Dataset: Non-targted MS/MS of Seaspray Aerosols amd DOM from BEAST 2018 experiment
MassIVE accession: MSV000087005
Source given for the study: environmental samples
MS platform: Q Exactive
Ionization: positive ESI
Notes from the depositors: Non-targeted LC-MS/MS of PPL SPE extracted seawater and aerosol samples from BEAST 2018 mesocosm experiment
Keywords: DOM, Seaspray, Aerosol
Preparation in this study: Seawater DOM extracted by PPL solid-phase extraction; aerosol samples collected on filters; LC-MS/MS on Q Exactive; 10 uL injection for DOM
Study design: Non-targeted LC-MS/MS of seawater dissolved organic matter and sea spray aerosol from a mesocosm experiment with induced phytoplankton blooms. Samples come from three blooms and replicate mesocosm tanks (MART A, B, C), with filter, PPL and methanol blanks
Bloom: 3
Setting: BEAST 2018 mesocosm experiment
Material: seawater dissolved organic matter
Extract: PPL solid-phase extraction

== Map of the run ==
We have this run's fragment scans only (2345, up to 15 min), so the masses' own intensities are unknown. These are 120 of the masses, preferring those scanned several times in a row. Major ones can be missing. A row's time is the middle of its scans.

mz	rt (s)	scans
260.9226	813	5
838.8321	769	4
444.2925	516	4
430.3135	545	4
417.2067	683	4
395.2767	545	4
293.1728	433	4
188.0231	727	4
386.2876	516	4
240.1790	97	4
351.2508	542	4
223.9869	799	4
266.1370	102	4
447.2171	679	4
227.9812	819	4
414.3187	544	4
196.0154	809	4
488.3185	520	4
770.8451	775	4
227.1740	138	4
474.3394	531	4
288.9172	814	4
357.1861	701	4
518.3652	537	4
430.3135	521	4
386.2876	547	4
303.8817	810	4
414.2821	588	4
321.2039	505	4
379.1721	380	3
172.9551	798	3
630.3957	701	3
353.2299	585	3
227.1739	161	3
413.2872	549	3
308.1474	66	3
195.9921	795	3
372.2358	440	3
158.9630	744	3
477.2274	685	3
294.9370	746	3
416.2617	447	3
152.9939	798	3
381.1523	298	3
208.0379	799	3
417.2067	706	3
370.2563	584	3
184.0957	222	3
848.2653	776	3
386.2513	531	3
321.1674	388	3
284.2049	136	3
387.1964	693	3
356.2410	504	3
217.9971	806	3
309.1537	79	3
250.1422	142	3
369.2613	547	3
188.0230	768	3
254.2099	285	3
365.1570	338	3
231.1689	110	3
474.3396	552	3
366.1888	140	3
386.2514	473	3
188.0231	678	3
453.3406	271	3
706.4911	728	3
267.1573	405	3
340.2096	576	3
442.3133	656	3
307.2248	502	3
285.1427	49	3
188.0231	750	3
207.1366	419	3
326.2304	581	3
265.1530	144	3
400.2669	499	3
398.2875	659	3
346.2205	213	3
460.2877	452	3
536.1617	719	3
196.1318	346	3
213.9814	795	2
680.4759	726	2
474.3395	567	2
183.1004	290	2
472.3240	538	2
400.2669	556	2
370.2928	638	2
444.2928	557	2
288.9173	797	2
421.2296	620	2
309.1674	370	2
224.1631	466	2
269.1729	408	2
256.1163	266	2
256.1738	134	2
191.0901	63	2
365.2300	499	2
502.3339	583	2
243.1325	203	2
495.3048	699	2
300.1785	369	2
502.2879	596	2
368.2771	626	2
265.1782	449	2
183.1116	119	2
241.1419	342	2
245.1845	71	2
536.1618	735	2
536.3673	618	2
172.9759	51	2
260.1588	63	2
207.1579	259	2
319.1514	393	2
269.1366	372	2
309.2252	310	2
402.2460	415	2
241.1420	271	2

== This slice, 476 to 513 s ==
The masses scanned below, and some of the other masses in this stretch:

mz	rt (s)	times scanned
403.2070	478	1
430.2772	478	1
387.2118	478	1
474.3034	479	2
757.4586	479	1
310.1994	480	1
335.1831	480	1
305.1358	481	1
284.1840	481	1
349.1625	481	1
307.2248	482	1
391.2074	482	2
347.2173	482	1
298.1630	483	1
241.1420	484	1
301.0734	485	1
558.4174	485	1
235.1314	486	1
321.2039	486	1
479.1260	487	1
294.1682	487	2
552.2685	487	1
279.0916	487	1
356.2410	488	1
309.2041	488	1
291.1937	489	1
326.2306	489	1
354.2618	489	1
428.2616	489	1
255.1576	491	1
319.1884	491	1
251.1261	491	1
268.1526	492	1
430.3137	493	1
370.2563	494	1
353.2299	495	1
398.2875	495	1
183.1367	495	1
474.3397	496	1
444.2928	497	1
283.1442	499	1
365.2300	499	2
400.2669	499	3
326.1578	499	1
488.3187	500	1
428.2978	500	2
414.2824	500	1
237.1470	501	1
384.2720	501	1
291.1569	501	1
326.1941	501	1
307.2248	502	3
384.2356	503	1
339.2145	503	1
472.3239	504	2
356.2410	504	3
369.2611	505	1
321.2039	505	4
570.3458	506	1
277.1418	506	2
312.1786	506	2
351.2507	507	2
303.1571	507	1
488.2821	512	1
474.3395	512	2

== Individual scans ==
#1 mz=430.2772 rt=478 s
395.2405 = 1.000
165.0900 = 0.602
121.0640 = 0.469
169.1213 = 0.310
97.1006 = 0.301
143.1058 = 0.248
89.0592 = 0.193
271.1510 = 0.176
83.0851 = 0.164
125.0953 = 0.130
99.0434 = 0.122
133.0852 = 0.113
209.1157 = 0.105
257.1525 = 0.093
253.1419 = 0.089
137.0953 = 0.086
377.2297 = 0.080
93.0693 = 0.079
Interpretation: Ion C22H40NO7+, likely [M+NH4]+ of C22H36O7; structure open. Estimated probability 0.98.
Peaks: 83.0851 = C6H11+ | 89.0592 = C4H9O2+ | 93.0693 = C7H9+ | 97.1006 = C7H13+ | 99.0434 = C5H7O2+ | 121.0640 = C8H9O+ | 125.0953 = C8H13O+ | 133.0852 = C6H13O3+ | 137.0953 = C9H13O+ | 143.1058 = C8H15O2+ | 165.0900 = C10H13O2+ | 169.1213 = C10H17O2+ | 209.1157 = C12H17O3+ | 253.1419 = C14H21O4+ (C8H19NO3 lost) | 377.2297 = C22H33O5+ (2 H2O + NH3 lost) | 395.2405 = C22H35O6+ (H2O + NH3 lost)

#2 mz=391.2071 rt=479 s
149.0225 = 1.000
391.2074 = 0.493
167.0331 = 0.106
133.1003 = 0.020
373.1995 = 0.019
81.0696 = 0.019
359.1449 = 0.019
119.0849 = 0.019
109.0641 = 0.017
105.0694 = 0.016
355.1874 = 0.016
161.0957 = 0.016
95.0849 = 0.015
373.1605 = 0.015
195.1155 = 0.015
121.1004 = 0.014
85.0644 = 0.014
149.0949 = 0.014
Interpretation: Ion formula probably C20H32NaO6+. Estimated probability 0.67.
Peaks: 149.0225 = C8H5O3+ | 167.0331 = C8H7O4+ | 391.2074 = C20H32NaO6+ precursor

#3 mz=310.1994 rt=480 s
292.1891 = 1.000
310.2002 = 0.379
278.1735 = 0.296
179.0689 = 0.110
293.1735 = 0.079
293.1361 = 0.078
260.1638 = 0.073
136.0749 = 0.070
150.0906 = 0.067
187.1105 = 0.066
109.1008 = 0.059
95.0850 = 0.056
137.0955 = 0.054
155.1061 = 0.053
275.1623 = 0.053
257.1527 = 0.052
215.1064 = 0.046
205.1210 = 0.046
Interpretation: Composition C17H28NO4+; not identified further. Estimated probability 1.00.
Peaks: 95.0850 = C7H11+ | 109.1008 = C8H13+ | 136.0749 = C8H10NO+ (C9H18O3 lost) | 137.0955 = C9H13O+ (C8H15NO3 lost) | 150.0906 = C9H12NO+ (C8H16O3 lost) | 155.1061 = C9H15O2+ (C8H13NO2 lost) | 179.0689 = C10H11O3+ (C7H17NO lost) | 205.1210 = C13H17O2+ (C4H11NO2 lost) | 257.1527 = C17H21O2+ (2 H2O + NH3 lost) | 260.1638 = C16H22NO2+ | 275.1623 = C17H23O3+ (H2O + NH3 lost) | 278.1735 = C16H24NO3+ (CH4O lost) | 292.1891 = C17H26NO3+ (H2O lost) | 293.1735 = C17H25O4+ (NH3 lost) | 310.2002 = C17H28NO4+ precursor

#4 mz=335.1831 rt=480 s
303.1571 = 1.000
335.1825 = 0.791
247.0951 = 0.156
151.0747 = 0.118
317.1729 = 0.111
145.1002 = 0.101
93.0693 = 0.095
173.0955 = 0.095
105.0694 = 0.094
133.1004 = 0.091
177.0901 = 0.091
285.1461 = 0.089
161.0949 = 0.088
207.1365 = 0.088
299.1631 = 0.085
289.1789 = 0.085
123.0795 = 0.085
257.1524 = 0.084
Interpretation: Composition C19H27O5+; not identified further. Estimated probability 1.00.
Peaks: 93.0693 = C7H9+ | 105.0694 = C8H9+ | 123.0795 = C8H11O+ | 133.1004 = C10H13+ | 145.1002 = C11H13+ (C8H14O5 lost) | 151.0747 = C9H11O2+ (C10H16O3 lost) | 161.0949 = C11H13O+ (C8H14O4 lost) | 173.0955 = C12H13O+ (C7H14O4 lost) | 177.0901 = C11H13O2+ (C8H14O3 lost) | 207.1365 = C13H19O2+ (C6H8O3 lost) | 247.0951 = C14H15O4+ (C5H12O lost) | 257.1524 = C17H21O2+ (C2H6O3 lost) | 285.1461 = C18H21O3+ | 289.1789 = C18H25O3+ (CH2O2 lost) | 299.1631 = C19H23O3+ (2 H2O lost) | 303.1571 = C18H23O4+ (CH4O lost) | 317.1729 = C19H25O4+ (H2O lost) | 335.1825 = C19H27O5+ precursor

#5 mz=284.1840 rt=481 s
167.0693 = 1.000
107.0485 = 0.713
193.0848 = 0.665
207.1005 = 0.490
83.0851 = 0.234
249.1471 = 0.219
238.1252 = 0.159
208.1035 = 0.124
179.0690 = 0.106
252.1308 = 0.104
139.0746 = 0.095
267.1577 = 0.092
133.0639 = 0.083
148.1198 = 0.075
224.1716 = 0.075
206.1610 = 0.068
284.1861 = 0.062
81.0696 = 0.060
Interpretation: Ion C15H26NO4+, likely [M+NH4]+ of C15H22O4; structure open. Estimated probability 0.99.
Peaks: 81.0696 = C6H9+ | 83.0851 = C6H11+ | 107.0485 = C7H7O+ (C8H19NO3 lost) | 133.0639 = C9H9O+ | 139.0746 = C8H11O2+ (C7H15NO2 lost) | 167.0693 = C9H11O3+ (C6H15NO lost) | 207.1005 = C12H15O3+ | 249.1471 = C15H21O3+ (H2O + NH3 lost) | 267.1577 = C15H23O4+ (NH3 lost) | 284.1861 = C15H26NO4+ precursor

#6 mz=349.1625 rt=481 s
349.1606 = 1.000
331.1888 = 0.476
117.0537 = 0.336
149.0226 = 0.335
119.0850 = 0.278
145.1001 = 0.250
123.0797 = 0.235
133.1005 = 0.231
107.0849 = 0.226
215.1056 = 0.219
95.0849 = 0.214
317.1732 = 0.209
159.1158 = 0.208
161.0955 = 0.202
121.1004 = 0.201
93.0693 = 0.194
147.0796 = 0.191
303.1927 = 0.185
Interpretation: Composition C19H25O6+; not identified further. This scan alone may not settle the call. Estimated probability 0.97.
Peaks: 93.0693 = C7H9+ | 95.0849 = C7H11+ | 107.0849 = C8H11+ | 117.0537 = C5H9O3+ | 119.0850 = C9H11+ | 121.1004 = C9H13+ | 123.0797 = C8H11O+ | 133.1005 = C10H13+ | 145.1001 = C11H13+ | 147.0796 = C10H11O+ | 149.0226 = C8H5O3+ | 159.1158 = C12H15+ (C7H10O6 lost) | 161.0955 = C11H13O+ (C8H12O5 lost) | 215.1056 = C14H15O2+ (C5H10O4 lost) | 349.1606 = C19H25O6+ precursor

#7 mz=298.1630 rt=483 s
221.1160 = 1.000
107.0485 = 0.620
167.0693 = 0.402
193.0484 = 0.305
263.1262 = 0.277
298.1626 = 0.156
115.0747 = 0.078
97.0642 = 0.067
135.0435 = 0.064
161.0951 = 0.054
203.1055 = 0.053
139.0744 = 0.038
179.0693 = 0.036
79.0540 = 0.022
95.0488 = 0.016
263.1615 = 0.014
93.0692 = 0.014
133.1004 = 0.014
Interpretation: Ion C15H24NO5+, likely [M+NH4]+ of C15H20O5; structure open. Estimated probability 0.99.
Peaks: 97.0642 = C6H9O+ | 107.0485 = C7H7O+ (C8H17NO4 lost) | 115.0747 = C6H11O2+ (C9H13NO3 lost) | 135.0435 = C8H7O2+ (C7H17NO3 lost) | 161.0951 = C11H13O+ (C4H11NO4 lost) | 167.0693 = C9H11O3+ (C6H13NO2 lost) | 203.1055 = C13H15O2+ | 221.1160 = C13H17O3+ (C2H7NO2 lost) | 263.1262 = C15H19O4+ (H2O + NH3 lost) | 298.1626 = C15H24NO5+ precursor

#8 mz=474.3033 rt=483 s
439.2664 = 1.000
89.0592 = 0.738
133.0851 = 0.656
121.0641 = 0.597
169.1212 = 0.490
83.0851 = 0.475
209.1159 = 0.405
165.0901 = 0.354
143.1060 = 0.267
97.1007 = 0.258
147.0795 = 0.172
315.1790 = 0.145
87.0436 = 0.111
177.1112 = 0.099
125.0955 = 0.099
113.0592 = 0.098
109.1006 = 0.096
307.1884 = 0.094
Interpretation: Ion C24H44NO8+, likely [M+NH4]+ of C24H40O8; structure open. Estimated probability 0.97.
Peaks: 83.0851 = C6H11+ | 87.0436 = C4H7O2+ | 89.0592 = C4H9O2+ | 97.1007 = C7H13+ | 109.1006 = C8H13+ | 113.0592 = C6H9O2+ | 121.0641 = C8H9O+ | 125.0955 = C8H13O+ | 133.0851 = C6H13O3+ | 143.1060 = C8H15O2+ | 147.0795 = C10H11O+ | 165.0901 = C10H13O2+ | 169.1212 = C10H17O2+ | 177.1112 = C8H17O4+ | 209.1159 = C12H17O3+ | 315.1790 = C16H27O6+ (C8H17NO2 lost) | 439.2664 = C24H39O7+ (H2O + NH3 lost)

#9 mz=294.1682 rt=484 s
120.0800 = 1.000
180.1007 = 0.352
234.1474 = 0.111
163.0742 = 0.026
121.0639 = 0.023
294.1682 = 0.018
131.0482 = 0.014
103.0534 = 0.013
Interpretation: Composition C16H24NO4+; not identified further. Estimated probability 1.00.
Peaks: 120.0800 = C8H10N+ (C8H14O4 lost) | 180.1007 = C10H14NO2+ (C6H10O2 lost) | 234.1474 = C14H20NO2+ (C2H4O2 lost) | 294.1682 = C16H24NO4+ precursor

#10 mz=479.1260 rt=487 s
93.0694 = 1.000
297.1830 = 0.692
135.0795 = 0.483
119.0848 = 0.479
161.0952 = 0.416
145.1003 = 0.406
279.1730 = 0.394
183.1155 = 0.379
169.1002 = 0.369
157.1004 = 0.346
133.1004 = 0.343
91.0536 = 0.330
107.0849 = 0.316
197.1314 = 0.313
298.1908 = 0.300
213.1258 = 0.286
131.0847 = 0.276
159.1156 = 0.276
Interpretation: Low-mass fragments fit 169.1002 C13H13+, 159.1156 C12H15+, 157.1004 C12H13+, 145.1003 C11H13+, 135.0795 C9H11O+, 133.1004 C10H13+, 131.0847 C10H11+, 119.0848 C9H11+, 107.0849 C8H11+, 93.0694 C7H9+, 91.0536 C7H7+. Often a marker: 91.0536 (benzyl or tropylium); isomers are possible. No confident formula. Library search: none.

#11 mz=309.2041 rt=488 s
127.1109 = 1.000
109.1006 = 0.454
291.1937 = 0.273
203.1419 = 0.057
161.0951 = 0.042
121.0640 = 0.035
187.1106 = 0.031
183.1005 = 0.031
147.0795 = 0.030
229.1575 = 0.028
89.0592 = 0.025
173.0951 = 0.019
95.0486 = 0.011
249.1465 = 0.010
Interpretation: Composition C18H29O4+; not identified further. Estimated probability 0.99.
Peaks: 109.1006 = C8H13+ | 127.1109 = C8H15O+ (C10H14O3 lost) | 161.0951 = C11H13O+ (C7H16O3 lost) | 203.1419 = C14H19O+ (C4H10O3 lost) | 291.1937 = C18H27O3+ (H2O lost)

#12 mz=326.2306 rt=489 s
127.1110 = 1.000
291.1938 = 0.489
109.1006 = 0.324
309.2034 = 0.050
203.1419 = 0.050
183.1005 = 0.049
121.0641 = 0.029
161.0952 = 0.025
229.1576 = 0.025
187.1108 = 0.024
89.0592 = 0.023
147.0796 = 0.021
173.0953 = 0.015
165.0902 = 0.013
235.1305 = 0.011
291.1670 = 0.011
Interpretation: Composition C18H32NO4+; not identified further. Estimated probability 1.00.
Peaks: 109.1006 = C8H13+ | 127.1110 = C8H15O+ (C10H17NO3 lost) | 183.1005 = C10H15O3+ (C8H17NO lost) | 291.1938 = C18H27O3+ (H2O + NH3 lost) | 309.2034 = C18H29O4+ (NH3 lost)

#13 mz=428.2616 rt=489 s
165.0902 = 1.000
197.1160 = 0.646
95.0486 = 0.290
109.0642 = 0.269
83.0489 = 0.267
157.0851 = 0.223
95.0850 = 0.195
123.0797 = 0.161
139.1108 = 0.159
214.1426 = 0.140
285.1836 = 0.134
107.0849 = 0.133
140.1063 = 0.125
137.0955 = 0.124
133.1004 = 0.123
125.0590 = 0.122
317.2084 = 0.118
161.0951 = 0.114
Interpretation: Composition C22H38NO7+; not identified further. Estimated probability 1.00.
Peaks: 83.0489 = C5H7O+ | 95.0486 = C6H7O+ | 95.0850 = C7H11+ | 107.0849 = C8H11+ | 109.0642 = C7H9O+ | 123.0797 = C8H11O+ | 125.0590 = C7H9O2+ | 133.1004 = C10H13+ | 137.0955 = C9H13O+ | 139.1108 = C9H15O+ | 140.1063 = C8H14NO+ | 157.0851 = C8H13O3+ | 161.0951 = C11H13O+ | 165.0902 = C10H13O2+ | 197.1160 = C11H17O3+ | 214.1426 = C11H20NO3+ | 285.1836 = C19H25O2+ | 317.2084 = C20H29O3+

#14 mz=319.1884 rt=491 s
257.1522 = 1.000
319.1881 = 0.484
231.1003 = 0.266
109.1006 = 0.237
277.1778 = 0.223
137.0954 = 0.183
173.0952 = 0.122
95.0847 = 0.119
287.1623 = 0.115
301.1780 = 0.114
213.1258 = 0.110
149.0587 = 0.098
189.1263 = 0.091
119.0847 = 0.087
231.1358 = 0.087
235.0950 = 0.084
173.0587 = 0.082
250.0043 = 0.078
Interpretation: Composition C19H27O4+; not identified further. Estimated probability 1.00.
Peaks: 95.0847 = C7H11+ | 109.1006 = C8H13+ | 119.0847 = C9H11+ | 137.0954 = C9H13O+ (C10H14O3 lost) | 149.0587 = C9H9O2+ (C10H18O2 lost) | 173.0587 = C11H9O2+ (C8H18O2 lost) | 173.0952 = C12H13O+ (C7H14O3 lost) | 189.1263 = C13H17O+ (C6H10O3 lost) | 213.1258 = C15H17O+ (C4H10O3 lost) | 231.1003 = C14H15O3+ (C5H12O lost) | 231.1358 = C15H19O2+ (C4H8O2 lost) | 235.0950 = C13H15O4+ (C6H12 lost) | 257.1522 = C17H21O2+ (C2H6O2 lost) | 277.1778 = C17H25O3+ (C2H2O lost) | 287.1623 = C18H23O3+ (CH4O lost) | 301.1780 = C19H25O3+ (H2O lost) | 319.1881 = C19H27O4+ precursor

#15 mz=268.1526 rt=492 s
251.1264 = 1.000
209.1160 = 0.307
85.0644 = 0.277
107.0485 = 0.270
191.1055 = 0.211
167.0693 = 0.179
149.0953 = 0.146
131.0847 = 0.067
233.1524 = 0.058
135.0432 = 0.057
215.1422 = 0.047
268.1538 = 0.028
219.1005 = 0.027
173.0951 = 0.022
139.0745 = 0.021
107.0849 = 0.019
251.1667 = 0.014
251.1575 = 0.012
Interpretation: Ion C14H22NO4+, likely [M+NH4]+ of C14H18O4; structure open. Estimated probability 0.99.
Peaks: 85.0644 = C5H9O+ (C9H13NO3 lost) | 107.0485 = C7H7O+ (C7H15NO3 lost) | 131.0847 = C10H11+ (C4H11NO4 lost) | 135.0432 = C8H7O2+ (C6H15NO2 lost) | 149.0953 = C10H13O+ (C4H9NO3 lost) | 167.0693 = C9H11O3+ (C5H11NO lost) | 191.1055 = C12H15O2+ (C2H7NO2 lost) | 209.1160 = C12H17O3+ (C2H5NO lost) | 251.1264 = C14H19O4+ (NH3 lost) | 268.1538 = C14H22NO4+ precursor

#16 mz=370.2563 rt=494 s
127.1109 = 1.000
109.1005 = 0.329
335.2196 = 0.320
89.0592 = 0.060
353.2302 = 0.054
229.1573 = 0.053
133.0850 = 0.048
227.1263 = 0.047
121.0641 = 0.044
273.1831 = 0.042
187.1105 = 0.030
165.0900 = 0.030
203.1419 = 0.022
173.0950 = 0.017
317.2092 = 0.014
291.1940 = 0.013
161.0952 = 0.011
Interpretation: Composition C20H36NO5+; not identified further. Estimated probability 1.00.
Peaks: 109.1005 = C8H13+ | 121.0641 = C8H9O+ | 127.1109 = C8H15O+ | 227.1263 = C12H19O4+ (C8H17NO lost) | 273.1831 = C18H25O2+ | 335.2196 = C20H31O4+ (H2O + NH3 lost) | 353.2302 = C20H33O5+ (NH3 lost)

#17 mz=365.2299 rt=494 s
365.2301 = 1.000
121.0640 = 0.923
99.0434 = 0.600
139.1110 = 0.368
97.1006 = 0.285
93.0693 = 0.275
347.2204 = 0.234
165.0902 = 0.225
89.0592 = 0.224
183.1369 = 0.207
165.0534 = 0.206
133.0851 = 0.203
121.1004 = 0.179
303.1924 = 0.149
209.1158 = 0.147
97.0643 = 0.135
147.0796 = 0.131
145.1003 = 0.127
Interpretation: Composition C21H33O5+; not identified further. Estimated probability 0.99.
Peaks: 93.0693 = C7H9+ | 97.0643 = C6H9O+ | 97.1006 = C7H13+ | 99.0434 = C5H7O2+ | 121.0640 = C8H9O+ | 121.1004 = C9H13+ | 139.1110 = C9H15O+ | 145.1003 = C11H13+ | 147.0796 = C10H11O+ | 165.0534 = C9H9O3+ | 165.0902 = C10H13O2+ | 183.1369 = C11H19O2+ (C10H14O3 lost) | 209.1158 = C12H17O3+ (C9H16O2 lost) | 347.2204 = C21H31O4+ (H2O lost) | 365.2301 = C21H33O5+ precursor

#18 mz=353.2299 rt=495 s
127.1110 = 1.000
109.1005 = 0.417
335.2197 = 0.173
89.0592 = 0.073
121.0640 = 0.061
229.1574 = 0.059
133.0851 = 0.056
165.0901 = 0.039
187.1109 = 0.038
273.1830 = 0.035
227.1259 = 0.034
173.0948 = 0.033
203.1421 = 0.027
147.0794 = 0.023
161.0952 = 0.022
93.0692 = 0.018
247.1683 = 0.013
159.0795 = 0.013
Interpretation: Composition C20H33O5+; not identified further. Estimated probability 1.00.
Peaks: 109.1005 = C8H13+ | 121.0640 = C8H9O+ | 127.1110 = C8H15O+ | 335.2197 = C20H31O4+ (H2O lost)

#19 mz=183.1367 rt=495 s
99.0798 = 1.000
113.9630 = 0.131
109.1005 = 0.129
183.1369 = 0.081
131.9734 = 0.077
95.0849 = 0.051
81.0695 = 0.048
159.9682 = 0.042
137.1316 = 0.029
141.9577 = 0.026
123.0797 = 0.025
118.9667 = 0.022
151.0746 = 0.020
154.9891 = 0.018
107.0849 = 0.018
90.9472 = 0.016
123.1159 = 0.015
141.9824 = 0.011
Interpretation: Composition C11H19O2+; not identified further. Estimated probability 0.99.
Peaks: 81.0695 = C6H9+ (C5H10O2 lost) | 95.0849 = C7H11+ (C4H8O2 lost) | 99.0798 = C6H11O+ (C5H8O lost) | 109.1005 = C8H13+ (C3H6O2 lost) | 183.1369 = C11H19O2+ precursor

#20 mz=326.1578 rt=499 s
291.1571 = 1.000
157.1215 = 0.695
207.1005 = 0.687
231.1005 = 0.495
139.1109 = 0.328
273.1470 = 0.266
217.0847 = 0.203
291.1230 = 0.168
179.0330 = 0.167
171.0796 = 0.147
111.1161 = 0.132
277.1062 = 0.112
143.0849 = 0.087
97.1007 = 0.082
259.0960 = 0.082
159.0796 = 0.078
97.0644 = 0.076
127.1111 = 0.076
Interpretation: Ion C16H24NO6+, likely [M+NH4]+ of C16H20O6; structure open. Estimated probability 0.96.
Peaks: 97.0644 = C6H9O+ | 97.1007 = C7H13+ | 111.1161 = C8H15+ | 127.1111 = C8H15O+ (C8H9NO5 lost) | 139.1109 = C9H15O+ (C7H9NO5 lost) | 143.0849 = C11H11+ (C5H13NO6 lost) | 157.1215 = C9H17O2+ (C7H7NO4 lost) | 159.0796 = C11H11O+ (C5H13NO5 lost) | 171.0796 = C12H11O+ | 179.0330 = C9H7O4+ (C7H17NO2 lost) | 207.1005 = C12H15O3+ (C4H9NO3 lost) | 217.0847 = C13H13O3+ | 231.1005 = C14H15O3+ | 277.1062 = C15H17O5+

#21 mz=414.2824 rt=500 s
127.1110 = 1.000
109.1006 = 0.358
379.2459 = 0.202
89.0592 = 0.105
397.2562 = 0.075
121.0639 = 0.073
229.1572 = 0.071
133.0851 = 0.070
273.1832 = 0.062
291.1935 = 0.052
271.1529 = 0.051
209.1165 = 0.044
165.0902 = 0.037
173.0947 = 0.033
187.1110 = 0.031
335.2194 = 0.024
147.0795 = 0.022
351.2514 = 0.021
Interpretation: Ion C22H40NO6+, likely [M+NH4]+ of C22H36O6; structure open. Estimated probability 0.99.
Peaks: 109.1006 = C8H13+ | 121.0639 = C8H9O+ | 127.1110 = C8H15O+ | 209.1165 = C12H17O3+ | 271.1529 = C14H23O5+ (C8H17NO lost) | 379.2459 = C22H35O5+ (H2O + NH3 lost) | 397.2562 = C22H37O6+ (NH3 lost)

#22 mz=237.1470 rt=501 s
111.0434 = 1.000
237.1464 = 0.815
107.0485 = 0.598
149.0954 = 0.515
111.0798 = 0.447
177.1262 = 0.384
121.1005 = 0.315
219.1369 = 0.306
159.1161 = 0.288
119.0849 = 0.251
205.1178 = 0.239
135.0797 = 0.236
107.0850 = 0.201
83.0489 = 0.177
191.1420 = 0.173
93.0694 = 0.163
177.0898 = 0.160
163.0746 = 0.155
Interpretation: Level 3: related to the [M+H-H2O]+ ion of Walleminone, C=C1CC(O)C(O)C(C)C(=O)CC2C1CC2(C)C, with +O -CH2 (+1.9793 Da). Ion formula C14H21O3+. The link is tentative.
Peaks: 83.0489 = C5H7O+ (C9H14O2 lost) | 93.0694 = C7H9+ (C7H12O3 lost) | 107.0485 = C7H7O+ (C7H14O2 lost) | 107.0850 = C8H11+ (C6H10O3 lost) | 111.0434 = C6H7O2+ (C8H14O lost) | 111.0798 = C7H11O+ (C7H10O2 lost) | 119.0849 = C9H11+ (C5H10O3 lost) | 121.1005 = C9H13+ (C5H8O3 lost) | 135.0797 = C9H11O+ (C5H10O2 lost) | 149.0954 = C10H13O+ (C4H8O2 lost) | 159.1161 = C12H15+ (C2H6O3 lost) | 163.0746 = C10H11O2+ (C4H10O lost) | 177.0898 = C11H13O2+ (C3H8O lost) | 177.1262 = C12H17O+ (C2H4O2 lost) | 191.1420 = C13H19O+ (CH2O2 lost) | 219.1369 = C14H19O2+ (H2O lost) | 237.1464 = C14H21O3+ precursor

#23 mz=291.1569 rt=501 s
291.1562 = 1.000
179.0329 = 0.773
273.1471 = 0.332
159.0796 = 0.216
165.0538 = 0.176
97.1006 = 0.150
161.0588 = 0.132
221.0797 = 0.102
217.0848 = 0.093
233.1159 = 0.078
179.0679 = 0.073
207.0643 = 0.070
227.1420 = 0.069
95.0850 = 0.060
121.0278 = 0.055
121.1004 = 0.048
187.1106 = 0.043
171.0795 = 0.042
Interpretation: Composition C17H23O4+; not identified further. Estimated probability 0.98.
Peaks: 95.0850 = C7H11+ (C10H12O4 lost) | 97.1006 = C7H13+ (C10H10O4 lost) | 121.0278 = C7H5O2+ (C10H18O2 lost) | 121.1004 = C9H13+ (C8H10O4 lost) | 159.0796 = C11H11O+ (C6H12O3 lost) | 161.0588 = C10H9O2+ (C7H14O2 lost) | 165.0538 = C9H9O3+ (C8H14O lost) | 171.0795 = C12H11O+ (C5H12O3 lost) | 179.0329 = C9H7O4+ (C8H16 lost) | 187.1106 = C13H15O+ (C4H8O3 lost) | 207.0643 = C11H11O4+ (C6H12 lost) | 217.0848 = C13H13O3+ (C4H10O lost) | 221.0797 = C12H13O4+ (C5H10 lost) | 227.1420 = C16H19O+ (CH2O2 + H2O lost) | 233.1159 = C14H17O3+ (C3H6O lost) | 273.1471 = C17H21O3+ (H2O lost) | 291.1562 = C17H23O4+ precursor

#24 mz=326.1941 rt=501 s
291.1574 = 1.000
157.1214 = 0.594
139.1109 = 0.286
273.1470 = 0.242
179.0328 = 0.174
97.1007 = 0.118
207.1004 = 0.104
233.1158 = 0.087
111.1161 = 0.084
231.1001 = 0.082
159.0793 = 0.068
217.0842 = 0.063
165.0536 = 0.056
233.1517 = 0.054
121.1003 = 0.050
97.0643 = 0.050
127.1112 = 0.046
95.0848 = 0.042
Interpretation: Composition C17H28NO5+; not identified further. Estimated probability 0.99.
Peaks: 95.0848 = C7H11+ | 97.0643 = C6H9O+ | 97.1007 = C7H13+ | 111.1161 = C8H15+ | 121.1003 = C9H13+ | 127.1112 = C8H15O+ (C9H13NO4 lost) | 139.1109 = C9H15O+ (C8H13NO4 lost) | 157.1214 = C9H17O2+ (C8H11NO3 lost) | 159.0793 = C11H11O+ | 165.0536 = C9H9O3+ (C8H19NO2 lost) | 179.0328 = C9H7O4+ | 207.1004 = C12H15O3+ (C5H13NO2 lost) | 231.1001 = C14H15O3+ | 233.1158 = C14H17O3+ | 233.1517 = C15H21O2+ (C2H7NO3 lost) | 273.1470 = C17H21O3+ (2 H2O + NH3 lost) | 291.1574 = C17H23O4+ (H2O + NH3 lost)

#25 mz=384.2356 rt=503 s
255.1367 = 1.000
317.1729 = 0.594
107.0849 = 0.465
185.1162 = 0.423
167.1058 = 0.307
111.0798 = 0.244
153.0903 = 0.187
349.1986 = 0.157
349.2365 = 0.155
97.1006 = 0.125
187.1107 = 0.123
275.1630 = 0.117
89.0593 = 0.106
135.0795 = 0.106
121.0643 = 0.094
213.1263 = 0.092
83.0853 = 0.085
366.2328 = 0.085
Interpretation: Ion C20H34NO6+, likely [M+NH4]+ of C20H30O6; structure open. Estimated probability 0.95.
Peaks: 83.0853 = C6H11+ | 89.0593 = C4H9O2+ | 97.1006 = C7H13+ | 107.0849 = C8H11+ | 111.0798 = C7H11O+ | 121.0643 = C8H9O+ | 135.0795 = C9H11O+ | 153.0903 = C9H13O2+ | 167.1058 = C10H15O2+ | 185.1162 = C10H17O3+ (C10H17NO3 lost) | 187.1107 = C13H15O+ | 255.1367 = C17H19O2+ | 275.1630 = C17H23O3+ | 317.1729 = C19H25O4+ | 349.1986 = C20H29O5+ (H2O + NH3 lost)

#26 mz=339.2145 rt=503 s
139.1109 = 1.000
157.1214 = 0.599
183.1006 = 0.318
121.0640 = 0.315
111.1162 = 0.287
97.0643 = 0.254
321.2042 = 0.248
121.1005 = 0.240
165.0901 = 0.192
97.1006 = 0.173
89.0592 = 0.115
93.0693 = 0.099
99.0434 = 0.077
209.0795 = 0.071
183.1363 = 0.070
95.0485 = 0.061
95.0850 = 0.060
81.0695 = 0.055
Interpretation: Composition C19H31O5+; not identified further. Estimated probability 1.00.
Peaks: 81.0695 = C6H9+ | 93.0693 = C7H9+ | 95.0485 = C6H7O+ | 95.0850 = C7H11+ | 97.0643 = C6H9O+ | 97.1006 = C7H13+ | 99.0434 = C5H7O2+ | 111.1162 = C8H15+ | 121.0640 = C8H9O+ | 121.1005 = C9H13+ | 139.1109 = C9H15O+ | 157.1214 = C9H17O2+ (C10H14O3 lost) | 165.0901 = C10H13O2+ (C9H18O3 lost) | 183.1006 = C10H15O3+ (C9H16O2 lost) | 183.1363 = C11H19O2+ (C8H12O3 lost) | 209.0795 = C11H13O4+ (C8H18O lost) | 321.2042 = C19H29O4+ (H2O lost)

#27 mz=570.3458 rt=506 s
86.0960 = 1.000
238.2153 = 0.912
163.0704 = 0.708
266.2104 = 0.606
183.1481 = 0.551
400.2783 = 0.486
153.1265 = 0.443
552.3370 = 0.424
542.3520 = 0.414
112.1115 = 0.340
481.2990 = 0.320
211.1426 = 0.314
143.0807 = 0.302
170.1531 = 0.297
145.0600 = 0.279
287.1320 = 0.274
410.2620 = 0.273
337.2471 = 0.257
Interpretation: Ion C27H48N5O8+, likely [M+H]+ of C27H47N5O8; structure open. Estimated probability 1.00.
Peaks: 86.0960 = C5H12N+ | 112.1115 = C7H14N+ | 143.0807 = C6H11N2O2+ | 145.0600 = C5H9N2O3+ | 153.1265 = C10H17O+ | 163.0704 = C5H11N2O4+ | 170.1531 = C10H20NO+ | 183.1481 = C10H19N2O+ | 211.1426 = C11H19N2O2+ | 238.2153 = C15H28NO+ | 266.2104 = C16H28NO2+ | 337.2471 = C19H33N2O3+ | 400.2783 = C20H38N3O5+ (C7H10N2O3 lost) | 410.2620 = C21H36N3O5+ (C6H12N2O3 lost) | 481.2990 = C24H41N4O6+ (C3H7NO2 lost) | 542.3520 = C26H48N5O7+ (CO lost) | 552.3370 = C27H46N5O7+ (H2O lost)

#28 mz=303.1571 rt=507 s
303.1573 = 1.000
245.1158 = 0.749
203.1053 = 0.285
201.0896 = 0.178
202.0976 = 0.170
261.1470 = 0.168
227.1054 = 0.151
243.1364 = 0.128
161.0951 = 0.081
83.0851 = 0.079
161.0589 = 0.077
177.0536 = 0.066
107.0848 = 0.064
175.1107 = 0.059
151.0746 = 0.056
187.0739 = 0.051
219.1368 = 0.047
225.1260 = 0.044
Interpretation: Composition C18H23O4+; not identified further. Estimated probability 1.00.
Peaks: 83.0851 = C6H11+ | 107.0848 = C8H11+ (C10H12O4 lost) | 151.0746 = C9H11O2+ (C9H12O2 lost) | 161.0589 = C10H9O2+ (C8H14O2 lost) | 161.0951 = C11H13O+ (C7H10O3 lost) | 175.1107 = C12H15O+ (C6H8O3 lost) | 177.0536 = C10H9O3+ (C8H14O lost) | 187.0739 = C12H11O2+ (C6H12O2 lost) | 201.0896 = C13H13O2+ (C5H10O2 lost) | 202.0976 = C13H14O2+• | 203.1053 = C13H15O2+ (C5H8O2 lost) | 219.1368 = C14H19O2+ (C4H4O2 lost) | 225.1260 = C16H17O+ (C2H6O3 lost) | 227.1054 = C15H15O2+ (C3H8O2 lost) | 243.1364 = C16H19O2+ (C2H4O2 lost) | 245.1158 = C15H17O3+ (C3H6O lost) | 261.1470 = C16H21O3+ (C2H2O lost) | 303.1573 = C18H23O4+ precursor

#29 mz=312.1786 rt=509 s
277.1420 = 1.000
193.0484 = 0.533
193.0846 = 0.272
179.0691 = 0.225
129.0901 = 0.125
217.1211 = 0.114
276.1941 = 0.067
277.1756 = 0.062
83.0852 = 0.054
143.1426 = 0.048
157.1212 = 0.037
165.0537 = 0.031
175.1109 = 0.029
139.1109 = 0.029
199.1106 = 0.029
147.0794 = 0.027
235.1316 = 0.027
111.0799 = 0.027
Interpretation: Ion C16H26NO5+, likely [M+NH4]+ of C16H22O5; structure open. Estimated probability 0.96.
Peaks: 83.0852 = C6H11+ | 129.0901 = C7H13O2+ (C9H13NO3 lost) | 143.1426 = C9H19O+ (C7H7NO4 lost) | 179.0691 = C10H11O3+ (C6H15NO2 lost) | 193.0846 = C11H13O3+ (C5H13NO2 lost) | 217.1211 = C14H17O2+ | 277.1420 = C16H21O4+ (H2O + NH3 lost)

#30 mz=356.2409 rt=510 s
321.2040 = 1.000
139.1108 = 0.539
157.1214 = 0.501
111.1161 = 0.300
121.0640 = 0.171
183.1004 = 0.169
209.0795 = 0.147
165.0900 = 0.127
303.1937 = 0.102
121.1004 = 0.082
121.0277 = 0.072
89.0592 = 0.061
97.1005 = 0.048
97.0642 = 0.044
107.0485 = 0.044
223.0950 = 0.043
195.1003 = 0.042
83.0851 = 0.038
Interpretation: Ion C19H34NO5+, likely [M+NH4]+ of C19H30O5; structure open. Estimated probability 0.95.
Peaks: 97.0642 = C6H9O+ | 97.1005 = C7H13+ | 107.0485 = C7H7O+ | 111.1161 = C8H15+ | 121.0277 = C7H5O2+ | 121.0640 = C8H9O+ | 121.1004 = C9H13+ | 139.1108 = C9H15O+ | 157.1214 = C9H17O2+ (C10H17NO3 lost) | 165.0900 = C10H13O2+ (C9H21NO3 lost) | 183.1004 = C10H15O3+ (C9H19NO2 lost) | 195.1003 = C11H15O3+ (C8H19NO2 lost) | 303.1937 = C19H27O3+ (2 H2O + NH3 lost) | 321.2040 = C19H29O4+ (H2O + NH3 lost)

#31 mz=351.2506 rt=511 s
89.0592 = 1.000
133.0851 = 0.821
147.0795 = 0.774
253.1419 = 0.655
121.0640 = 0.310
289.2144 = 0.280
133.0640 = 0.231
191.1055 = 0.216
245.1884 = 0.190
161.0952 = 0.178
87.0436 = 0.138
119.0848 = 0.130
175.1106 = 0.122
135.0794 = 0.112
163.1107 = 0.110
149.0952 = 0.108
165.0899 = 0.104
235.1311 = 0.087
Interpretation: Composition C21H35O4+; not identified further. Estimated probability 1.00.
Peaks: 87.0436 = C4H7O2+ | 119.0848 = C9H11+ | 121.0640 = C8H9O+ | 133.0640 = C9H9O+ | 135.0794 = C9H11O+ | 147.0795 = C10H11O+ | 149.0952 = C10H13O+ | 161.0952 = C11H13O+ (C10H22O3 lost) | 163.1107 = C11H15O+ (C10H20O3 lost) | 165.0899 = C10H13O2+ (C11H22O2 lost) | 175.1106 = C12H15O+ (C9H20O3 lost) | 191.1055 = C12H15O2+ (C9H20O2 lost) | 235.1311 = C14H19O3+ (C7H16O lost) | 245.1884 = C17H25O+ (C4H10O3 lost) | 253.1419 = C14H21O4+ (C7H14 lost) | 289.2144 = C19H29O2+ (C2H6O2 lost)

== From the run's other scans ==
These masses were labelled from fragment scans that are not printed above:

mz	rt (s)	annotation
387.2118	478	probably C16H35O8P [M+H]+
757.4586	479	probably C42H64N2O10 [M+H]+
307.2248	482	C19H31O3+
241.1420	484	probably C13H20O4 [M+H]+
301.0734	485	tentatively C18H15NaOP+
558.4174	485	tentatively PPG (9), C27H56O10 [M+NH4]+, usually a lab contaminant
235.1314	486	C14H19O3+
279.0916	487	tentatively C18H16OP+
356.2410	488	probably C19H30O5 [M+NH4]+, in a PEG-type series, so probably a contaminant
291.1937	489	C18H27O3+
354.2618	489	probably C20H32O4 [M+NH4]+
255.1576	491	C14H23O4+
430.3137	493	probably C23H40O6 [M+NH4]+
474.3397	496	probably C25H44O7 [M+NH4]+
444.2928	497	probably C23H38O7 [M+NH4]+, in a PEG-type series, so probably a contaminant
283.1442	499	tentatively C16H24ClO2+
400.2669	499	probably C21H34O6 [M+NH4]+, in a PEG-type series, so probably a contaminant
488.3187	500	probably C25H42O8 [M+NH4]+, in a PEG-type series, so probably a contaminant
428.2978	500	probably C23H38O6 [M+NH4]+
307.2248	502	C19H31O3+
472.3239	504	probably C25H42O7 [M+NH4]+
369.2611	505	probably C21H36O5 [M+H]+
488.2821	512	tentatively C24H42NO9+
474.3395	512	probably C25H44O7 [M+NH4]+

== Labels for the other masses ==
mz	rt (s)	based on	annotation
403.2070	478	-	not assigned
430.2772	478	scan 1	probably C22H36O7 [M+NH4]+
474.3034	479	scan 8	probably C24H40O8 [M+NH4]+
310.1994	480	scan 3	C17H28NO4+
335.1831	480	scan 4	C19H27O5+
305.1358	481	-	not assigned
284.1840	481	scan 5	probably C15H22O4 [M+NH4]+
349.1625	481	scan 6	probably C19H25O6+
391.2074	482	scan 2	tentatively C20H32NaO6+
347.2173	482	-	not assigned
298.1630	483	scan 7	probably C15H20O5 [M+NH4]+
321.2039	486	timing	probably [M+H-H2O]+ of the molecule that gives 356.2410 (C19H30O5), in a PEG-type series, so probably a contaminant
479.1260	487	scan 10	not assigned
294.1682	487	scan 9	C16H24NO4+
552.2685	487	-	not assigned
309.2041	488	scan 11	C18H29O4+
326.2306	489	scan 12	C18H32NO4+
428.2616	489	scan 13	C22H38NO7+
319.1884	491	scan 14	C19H27O4+
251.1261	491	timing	probably [M+H]+ of the molecule that gives 268.1526 (C14H18O4)
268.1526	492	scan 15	probably C14H18O4 [M+NH4]+
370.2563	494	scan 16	C20H36NO5+
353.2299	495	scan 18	C20H33O5+
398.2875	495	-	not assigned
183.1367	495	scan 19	C11H19O2+
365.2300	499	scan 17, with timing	probably [M+H-H2O]+ of the molecule that gives 400.2669 (C21H34O6), in a PEG-type series, so probably a contaminant
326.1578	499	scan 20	probably C16H20O6 [M+NH4]+
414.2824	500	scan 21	probably C22H36O6 [M+NH4]+
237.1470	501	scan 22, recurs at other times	C14H21O3+ (perhaps background, or a peak's tail)
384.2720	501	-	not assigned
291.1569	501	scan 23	C17H23O4+
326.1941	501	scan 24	C17H28NO5+
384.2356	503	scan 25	probably C20H30O6 [M+NH4]+
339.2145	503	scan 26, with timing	probably [M+H]+ of the molecule that gives 356.2410 (C19H30O5), in a PEG-type series, so probably a contaminant
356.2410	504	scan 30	probably C19H30O5 [M+NH4]+, in a PEG-type series, so probably a contaminant
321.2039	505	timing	probably [M+H-H2O]+ of the molecule that gives 356.2410 (C19H30O5), in a PEG-type series, so probably a contaminant
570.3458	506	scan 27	probably C27H47N5O8 [M+H]+
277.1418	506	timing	probably [M+H-H2O]+ of the molecule that gives 312.1786 (C16H22O5)
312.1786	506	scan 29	probably C16H22O5 [M+NH4]+
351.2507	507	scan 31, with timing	probably [M+H-H2O]+ of the molecule that gives 369.2611 (C21H36O5)
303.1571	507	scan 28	C18H23O4+

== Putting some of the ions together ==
- At 488 s, 2 masses probably come from one molecule, C19H30O5, in a PEG-type series, so probably a contaminant: 356.2410 [M+NH4]+ and 321.2039 [M+H-H2O]+.
- At 492 s, 2 masses probably come from one molecule, C14H18O4: 268.1526 [M+NH4]+ and 251.1261 [M+H]+.
- At 499 s, 2 masses probably come from one molecule, C21H34O6, in a PEG-type series, so probably a contaminant: 400.2669 [M+NH4]+ and 365.2300 [M+H-H2O]+.
- At 504 s, 3 masses probably come from one molecule, C19H30O5, in a PEG-type series, so probably a contaminant: 356.2410 [M+NH4]+, 339.2145 [M+H]+ and 321.2039 [M+H-H2O]+.
- At 505 s, 2 masses probably come from one molecule, C21H36O5: 369.2611 [M+H]+ and 351.2507 [M+H-H2O]+.
- At 506 s, 2 masses probably come from one molecule, C16H22O5: 312.1786 [M+NH4]+ and 277.1418 [M+H-H2O]+.